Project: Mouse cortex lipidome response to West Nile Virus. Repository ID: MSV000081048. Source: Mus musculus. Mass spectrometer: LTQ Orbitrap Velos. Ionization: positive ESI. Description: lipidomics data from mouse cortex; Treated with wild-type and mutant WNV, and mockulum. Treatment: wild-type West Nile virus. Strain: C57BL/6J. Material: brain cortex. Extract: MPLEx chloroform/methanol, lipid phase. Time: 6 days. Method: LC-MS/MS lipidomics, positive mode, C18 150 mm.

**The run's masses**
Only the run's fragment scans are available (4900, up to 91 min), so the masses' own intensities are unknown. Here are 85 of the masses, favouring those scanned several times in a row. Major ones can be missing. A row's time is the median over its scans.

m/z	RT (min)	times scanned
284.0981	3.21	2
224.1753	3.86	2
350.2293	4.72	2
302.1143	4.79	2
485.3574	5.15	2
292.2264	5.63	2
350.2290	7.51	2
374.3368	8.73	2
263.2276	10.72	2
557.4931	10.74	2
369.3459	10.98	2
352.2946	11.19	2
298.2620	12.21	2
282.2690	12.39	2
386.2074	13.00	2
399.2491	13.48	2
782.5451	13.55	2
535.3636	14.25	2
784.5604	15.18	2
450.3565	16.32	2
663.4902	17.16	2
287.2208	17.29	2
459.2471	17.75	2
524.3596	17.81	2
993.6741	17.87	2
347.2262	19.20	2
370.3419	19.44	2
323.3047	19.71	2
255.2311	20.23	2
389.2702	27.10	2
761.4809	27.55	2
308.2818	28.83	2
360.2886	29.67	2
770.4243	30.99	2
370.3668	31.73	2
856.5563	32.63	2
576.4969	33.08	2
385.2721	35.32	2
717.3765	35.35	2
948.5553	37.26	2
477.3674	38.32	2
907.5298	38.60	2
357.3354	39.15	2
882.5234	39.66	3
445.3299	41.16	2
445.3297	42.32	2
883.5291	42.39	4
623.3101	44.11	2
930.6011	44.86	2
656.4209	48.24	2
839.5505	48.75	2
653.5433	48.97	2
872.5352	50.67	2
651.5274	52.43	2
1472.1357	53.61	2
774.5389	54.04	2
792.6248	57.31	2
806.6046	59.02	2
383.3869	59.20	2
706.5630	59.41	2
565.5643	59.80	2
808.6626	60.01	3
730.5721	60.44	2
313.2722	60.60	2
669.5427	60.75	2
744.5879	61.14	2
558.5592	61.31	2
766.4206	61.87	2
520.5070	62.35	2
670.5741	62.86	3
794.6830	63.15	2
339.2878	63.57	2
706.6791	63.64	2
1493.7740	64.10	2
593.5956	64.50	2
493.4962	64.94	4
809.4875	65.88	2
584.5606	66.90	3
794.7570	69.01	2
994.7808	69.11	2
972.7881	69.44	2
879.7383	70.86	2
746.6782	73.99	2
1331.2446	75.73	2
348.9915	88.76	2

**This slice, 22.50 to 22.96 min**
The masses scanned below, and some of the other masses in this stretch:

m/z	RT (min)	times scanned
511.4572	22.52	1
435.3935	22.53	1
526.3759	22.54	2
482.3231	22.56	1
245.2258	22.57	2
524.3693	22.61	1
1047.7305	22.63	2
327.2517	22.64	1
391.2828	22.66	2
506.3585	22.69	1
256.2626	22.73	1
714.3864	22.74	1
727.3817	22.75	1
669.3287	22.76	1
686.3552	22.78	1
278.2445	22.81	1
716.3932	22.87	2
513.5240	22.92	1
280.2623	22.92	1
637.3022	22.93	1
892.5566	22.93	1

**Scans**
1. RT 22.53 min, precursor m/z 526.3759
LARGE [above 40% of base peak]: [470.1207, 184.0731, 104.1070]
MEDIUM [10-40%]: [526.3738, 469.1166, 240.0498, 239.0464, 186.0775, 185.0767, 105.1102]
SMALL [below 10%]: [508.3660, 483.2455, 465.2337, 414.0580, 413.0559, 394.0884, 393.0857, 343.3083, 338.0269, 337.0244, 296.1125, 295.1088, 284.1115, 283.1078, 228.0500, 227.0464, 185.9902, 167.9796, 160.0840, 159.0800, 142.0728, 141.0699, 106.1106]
The ion is C26H55NO7P+. What was isolated is the M+2 isotope of that ion.

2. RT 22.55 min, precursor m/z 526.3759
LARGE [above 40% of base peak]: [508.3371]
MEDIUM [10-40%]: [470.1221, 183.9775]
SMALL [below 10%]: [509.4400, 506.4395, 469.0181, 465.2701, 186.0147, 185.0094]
The ion is C26H55NO7P+. What was isolated is the M+2 isotope of that ion. (p = 0.90)

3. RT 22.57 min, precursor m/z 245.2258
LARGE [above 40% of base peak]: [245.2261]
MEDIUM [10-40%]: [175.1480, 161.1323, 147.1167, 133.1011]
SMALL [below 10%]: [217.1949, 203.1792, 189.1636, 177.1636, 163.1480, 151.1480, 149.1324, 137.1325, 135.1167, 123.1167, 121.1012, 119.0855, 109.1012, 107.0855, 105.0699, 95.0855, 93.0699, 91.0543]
The ion is C18H29+. (p = 1.00).
Peaks: m/z 245.2261 C18H29+ precursor; m/z 217.1949 C16H25+ (loss of C2H4); m/z 203.1792 C15H23+ (loss of C3H6); m/z 189.1636 C14H21+ (loss of C4H8); m/z 177.1636 C13H21+ (loss of C5H8); m/z 175.1480 C13H19+ (loss of C5H10); m/z 163.1480 C12H19+ (loss of C6H10); m/z 161.1323 C12H17+ (loss of C6H12); m/z 151.1480 C11H19+ (loss of C7H10); m/z 149.1324 C11H17+ (loss of C7H12); m/z 147.1167 C11H15+ (loss of C7H14); m/z 137.1325 C10H17+; m/z 135.1167 C10H15+; m/z 133.1011 C10H13+; m/z 123.1167 C9H15+; m/z 121.1012 C9H13+; m/z 119.0855 C9H11+; m/z 109.1012 C8H13+; m/z 107.0855 C8H11+; m/z 105.0699 C8H9+; m/z 95.0855 C7H11+; m/z 93.0699 C7H9+; m/z 91.0543 C7H7+

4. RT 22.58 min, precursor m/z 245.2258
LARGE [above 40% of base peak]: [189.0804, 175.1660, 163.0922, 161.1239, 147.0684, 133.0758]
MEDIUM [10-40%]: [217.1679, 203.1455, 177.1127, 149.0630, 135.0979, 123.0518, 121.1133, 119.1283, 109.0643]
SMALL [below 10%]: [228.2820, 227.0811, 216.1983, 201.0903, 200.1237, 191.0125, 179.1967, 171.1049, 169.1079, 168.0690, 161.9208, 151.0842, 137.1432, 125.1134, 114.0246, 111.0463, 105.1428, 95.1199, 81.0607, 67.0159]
The ion is C18H29+. A better scan would help confirm this. Some main peaks are unassigned, so the spectrum may be mixed.

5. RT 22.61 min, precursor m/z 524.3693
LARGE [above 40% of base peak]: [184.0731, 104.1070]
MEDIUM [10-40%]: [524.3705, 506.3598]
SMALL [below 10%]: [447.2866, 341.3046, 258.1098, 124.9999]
lysophosphatidylcholine; LPC 18:0; C26H54NO7P; [M+H]+. The spectrum gives chain length, not branching or attachment site.
Peaks: m/z 524.3705 C26H55NO7P+ precursor; m/z 506.3598 C26H53NO6P+ (loss of H2O); m/z 184.0731 C5H15NO4P+; m/z 104.1070 C5H14NO+

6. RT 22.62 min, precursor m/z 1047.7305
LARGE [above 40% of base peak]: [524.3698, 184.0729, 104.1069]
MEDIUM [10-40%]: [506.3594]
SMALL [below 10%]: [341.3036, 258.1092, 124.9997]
Appears at about the same time as scan 5, and together they fit one molecule, C26H54NO7P, as [M+H]+ there and [2M+H]+ here. The ion is then C52H109N2O14P2+.
Peaks: m/z 506.3594 C26H53NO6P+; m/z 184.0729 C5H15NO4P+; m/z 104.1069 C5H14NO+

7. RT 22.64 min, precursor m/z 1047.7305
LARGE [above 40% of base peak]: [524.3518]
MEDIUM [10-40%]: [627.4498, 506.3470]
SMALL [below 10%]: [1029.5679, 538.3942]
Comes out with scan 5, and together they fit one molecule, C26H54NO7P, as [M+H]+ there and [2M+H]+ here. So this ion is probably C52H109N2O14P2+.

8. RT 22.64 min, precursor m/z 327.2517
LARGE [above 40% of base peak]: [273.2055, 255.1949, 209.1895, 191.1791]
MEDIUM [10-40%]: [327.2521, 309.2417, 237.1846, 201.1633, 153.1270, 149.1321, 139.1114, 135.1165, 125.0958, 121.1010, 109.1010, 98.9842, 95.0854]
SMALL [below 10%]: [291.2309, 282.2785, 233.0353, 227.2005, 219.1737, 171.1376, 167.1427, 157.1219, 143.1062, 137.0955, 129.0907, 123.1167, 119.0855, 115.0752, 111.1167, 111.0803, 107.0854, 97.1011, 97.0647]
Ion C19H35O4+, likely [M+H]+ of C19H34O4; structure open. (p = 0.77).
Peaks: m/z 327.2521 C19H35O4+ precursor; m/z 309.2417 C19H33O3+ (loss of H2O); m/z 273.2055 C15H29O4+ (loss of C4H6); m/z 255.1949 C15H27O3+ (loss of C4H8O); m/z 237.1846 C15H25O2+ (loss of C4H10O2); m/z 227.2005 C14H27O2+; m/z 209.1895 C14H25O+; m/z 191.1791 C14H23+; m/z 167.1427 C11H19O+; m/z 157.1219 C9H17O2+; m/z 153.1270 C10H17O+; m/z 149.1321 C11H17+; m/z 143.1062 C8H15O2+; m/z 139.1114 C9H15O+; m/z 137.0955 C9H13O+; m/z 135.1165 C10H15+; m/z 129.0907 C7H13O2+; m/z 125.0958 C8H13O+; m/z 123.1167 C9H15+; m/z 121.1010 C9H13+; m/z 119.0855 C9H11+; m/z 115.0752 C6H11O2+; m/z 111.1167 C8H15+; m/z 111.0803 C7H11O+; m/z 109.1010 C8H13+; m/z 107.0854 C8H11+; m/z 97.1011 C7H13+; m/z 97.0647 C6H9O+; m/z 95.0854 C7H11+
Candidates for C19H34O4 [M+H]+, with the chance of each: 1,6-dioxacyclohenicosane-7,21-dione, O=C1CCCCCCCCCCCCCC(=O)OCCCCO1: 0.48; none of these: 0.52

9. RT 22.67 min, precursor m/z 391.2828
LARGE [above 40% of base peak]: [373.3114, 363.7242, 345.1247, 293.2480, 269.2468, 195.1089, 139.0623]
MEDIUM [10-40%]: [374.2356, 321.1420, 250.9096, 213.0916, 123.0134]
Tentative composition C24H39O4+. A better scan would help confirm this.

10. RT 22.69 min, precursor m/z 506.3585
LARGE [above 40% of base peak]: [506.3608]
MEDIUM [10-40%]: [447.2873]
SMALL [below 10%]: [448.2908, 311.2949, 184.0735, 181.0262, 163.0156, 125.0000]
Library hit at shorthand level: LPC O-18:2 | C26H52NO6P | [M+H]+.
Peaks: m/z 506.3608 C26H53NO6P+ precursor; m/z 447.2873 C23H44O6P+ (loss of C3H9N); m/z 184.0735 C5H15NO4P+; m/z 181.0262 C5H10O5P+; m/z 163.0156 C5H8O4P+; m/z 125.0000 C2H6O4P+

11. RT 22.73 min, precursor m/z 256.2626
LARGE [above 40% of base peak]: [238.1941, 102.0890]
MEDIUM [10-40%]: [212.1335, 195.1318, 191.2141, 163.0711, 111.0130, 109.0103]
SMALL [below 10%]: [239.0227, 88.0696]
The ion is C16H34NO+. A better scan would help confirm this.

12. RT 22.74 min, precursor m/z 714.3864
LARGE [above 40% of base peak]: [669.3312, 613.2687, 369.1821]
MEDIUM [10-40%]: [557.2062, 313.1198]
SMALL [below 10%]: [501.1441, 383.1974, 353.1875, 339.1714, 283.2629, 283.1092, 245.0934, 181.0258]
Mass differences fit C2H7N to 669.3312. Tentative formulas, best first: C30H61NNaO16+, score 0.08. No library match.

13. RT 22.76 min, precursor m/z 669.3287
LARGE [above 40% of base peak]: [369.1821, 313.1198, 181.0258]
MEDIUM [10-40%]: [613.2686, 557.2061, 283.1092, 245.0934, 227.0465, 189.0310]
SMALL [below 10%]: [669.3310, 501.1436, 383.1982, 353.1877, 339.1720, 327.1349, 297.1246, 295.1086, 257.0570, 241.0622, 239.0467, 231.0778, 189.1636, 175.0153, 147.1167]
Mass differences fit C4H8 to 613.2686. Tentative formulas, best first: C41H46N2NaO5+, score 0.13. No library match.

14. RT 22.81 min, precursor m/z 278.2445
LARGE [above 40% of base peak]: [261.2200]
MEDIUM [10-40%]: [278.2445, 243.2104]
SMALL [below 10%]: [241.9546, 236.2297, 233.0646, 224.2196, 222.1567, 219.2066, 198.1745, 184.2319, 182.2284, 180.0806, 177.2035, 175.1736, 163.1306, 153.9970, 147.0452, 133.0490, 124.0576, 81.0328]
The ion is C16H33NNaO+. This ion alone may not settle the call.

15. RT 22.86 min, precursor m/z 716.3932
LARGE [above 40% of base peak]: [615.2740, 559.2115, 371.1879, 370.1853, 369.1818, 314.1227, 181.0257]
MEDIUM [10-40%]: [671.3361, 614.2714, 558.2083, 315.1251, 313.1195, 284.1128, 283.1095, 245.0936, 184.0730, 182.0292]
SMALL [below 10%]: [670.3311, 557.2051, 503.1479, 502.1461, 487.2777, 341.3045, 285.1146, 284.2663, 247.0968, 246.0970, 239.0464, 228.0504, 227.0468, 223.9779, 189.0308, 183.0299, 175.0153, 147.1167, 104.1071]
Mass differences fit C2H7N to 671.3361. Low-mass fragments fit 104.1071 C5H14NO+. No formula scored well. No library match.

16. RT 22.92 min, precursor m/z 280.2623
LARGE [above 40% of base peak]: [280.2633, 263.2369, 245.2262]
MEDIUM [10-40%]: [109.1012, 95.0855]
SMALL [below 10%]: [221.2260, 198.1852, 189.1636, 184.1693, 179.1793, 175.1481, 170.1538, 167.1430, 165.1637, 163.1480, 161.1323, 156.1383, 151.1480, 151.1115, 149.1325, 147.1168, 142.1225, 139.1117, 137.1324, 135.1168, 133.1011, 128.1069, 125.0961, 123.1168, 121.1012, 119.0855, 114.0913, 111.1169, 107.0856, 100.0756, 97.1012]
A weak lead: FA 18:2 amide, C18H33NO, [M+H]+. (p = 0.68).
Peaks: m/z 280.2633 C18H34NO+ precursor; m/z 263.2369 C18H31O+ (loss of NH3); m/z 245.2262 C18H29+ (loss of H2O + NH3); m/z 221.2260 C16H29+ (loss of C2H5NO); m/z 198.1852 C12H24NO+ (loss of C6H10); m/z 184.1693 C11H22NO+ (loss of C7H12); m/z 179.1793 C13H23+; m/z 170.1538 C10H20NO+; m/z 167.1430 C11H19O+; m/z 165.1637 C12H21+; m/z 163.1480 C12H19+; m/z 156.1383 C9H18NO+; m/z 151.1480 C11H19+; m/z 149.1325 C11H17+; m/z 147.1168 C11H15+; m/z 142.1225 C8H16NO+; m/z 137.1324 C10H17+; m/z 135.1168 C10H15+; m/z 133.1011 C10H13+; m/z 128.1069 C7H14NO+; m/z 123.1168 C9H15+; m/z 121.1012 C9H13+; m/z 119.0855 C9H11+; m/z 114.0913 C6H12NO+; m/z 111.1169 C8H15+; m/z 109.1012 C8H13+; m/z 107.0856 C8H11+; m/z 100.0756 C5H10NO+; m/z 97.1012 C7H13+; m/z 95.0855 C7H11+

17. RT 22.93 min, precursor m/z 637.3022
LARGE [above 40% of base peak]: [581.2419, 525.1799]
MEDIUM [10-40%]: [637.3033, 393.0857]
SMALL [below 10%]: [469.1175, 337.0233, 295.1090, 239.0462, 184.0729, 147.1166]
Mass differences fit C4H8 to 581.2419. Tentative formulas, best first: C27H50NaO15+, score 0.72. Top candidate: [M+Na]+ of C27H50O15. Under C27H50NaO15+: fragment formulas: 581.2419 C23H42NaO15+, 525.1799 C19H34NaO15+, 469.1175 C15H26NaO15+, 393.0857 C11H21O15+. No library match.

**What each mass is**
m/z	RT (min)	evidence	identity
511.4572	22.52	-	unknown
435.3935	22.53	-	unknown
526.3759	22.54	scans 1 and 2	perhaps an isotope peak of C26H55NO7P+
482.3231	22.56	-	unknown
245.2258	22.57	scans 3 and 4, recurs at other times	C18H29+ (perhaps background, or a peak's tail)
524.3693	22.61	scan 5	LPC 18:0, C26H54NO7P [M+H]+
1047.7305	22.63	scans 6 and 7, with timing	probably [2M+H]+ of the molecule that gives 524.3693 (LPC 18:0)
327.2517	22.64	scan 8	probably C19H34O4 [M+H]+
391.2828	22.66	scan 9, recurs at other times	tentatively C24H39O4+ (perhaps background, or a peak's tail)
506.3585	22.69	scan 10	putatively LPC O-18:2, C26H52NO6P [M+H]+
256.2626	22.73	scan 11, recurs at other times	probably C16H34NO+ (perhaps background, or a peak's tail)
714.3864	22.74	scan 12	unknown
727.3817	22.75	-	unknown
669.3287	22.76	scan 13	unknown
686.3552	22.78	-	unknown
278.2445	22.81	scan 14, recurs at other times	probably C16H33NNaO+ (perhaps background, or a peak's tail)
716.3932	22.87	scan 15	unknown
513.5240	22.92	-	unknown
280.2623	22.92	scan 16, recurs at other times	tentatively FA 18:2 amide, C18H33NO [M+H]+ (perhaps background, or a peak's tail)
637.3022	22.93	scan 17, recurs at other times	unknown (perhaps background, or a peak's tail)
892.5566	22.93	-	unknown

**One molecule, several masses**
- At 22.61 min, 2 masses probably come from one molecule, LPC 18:0 (C26H54NO7P): 524.3693 [M+H]+ and 1047.7305 [2M+H]+.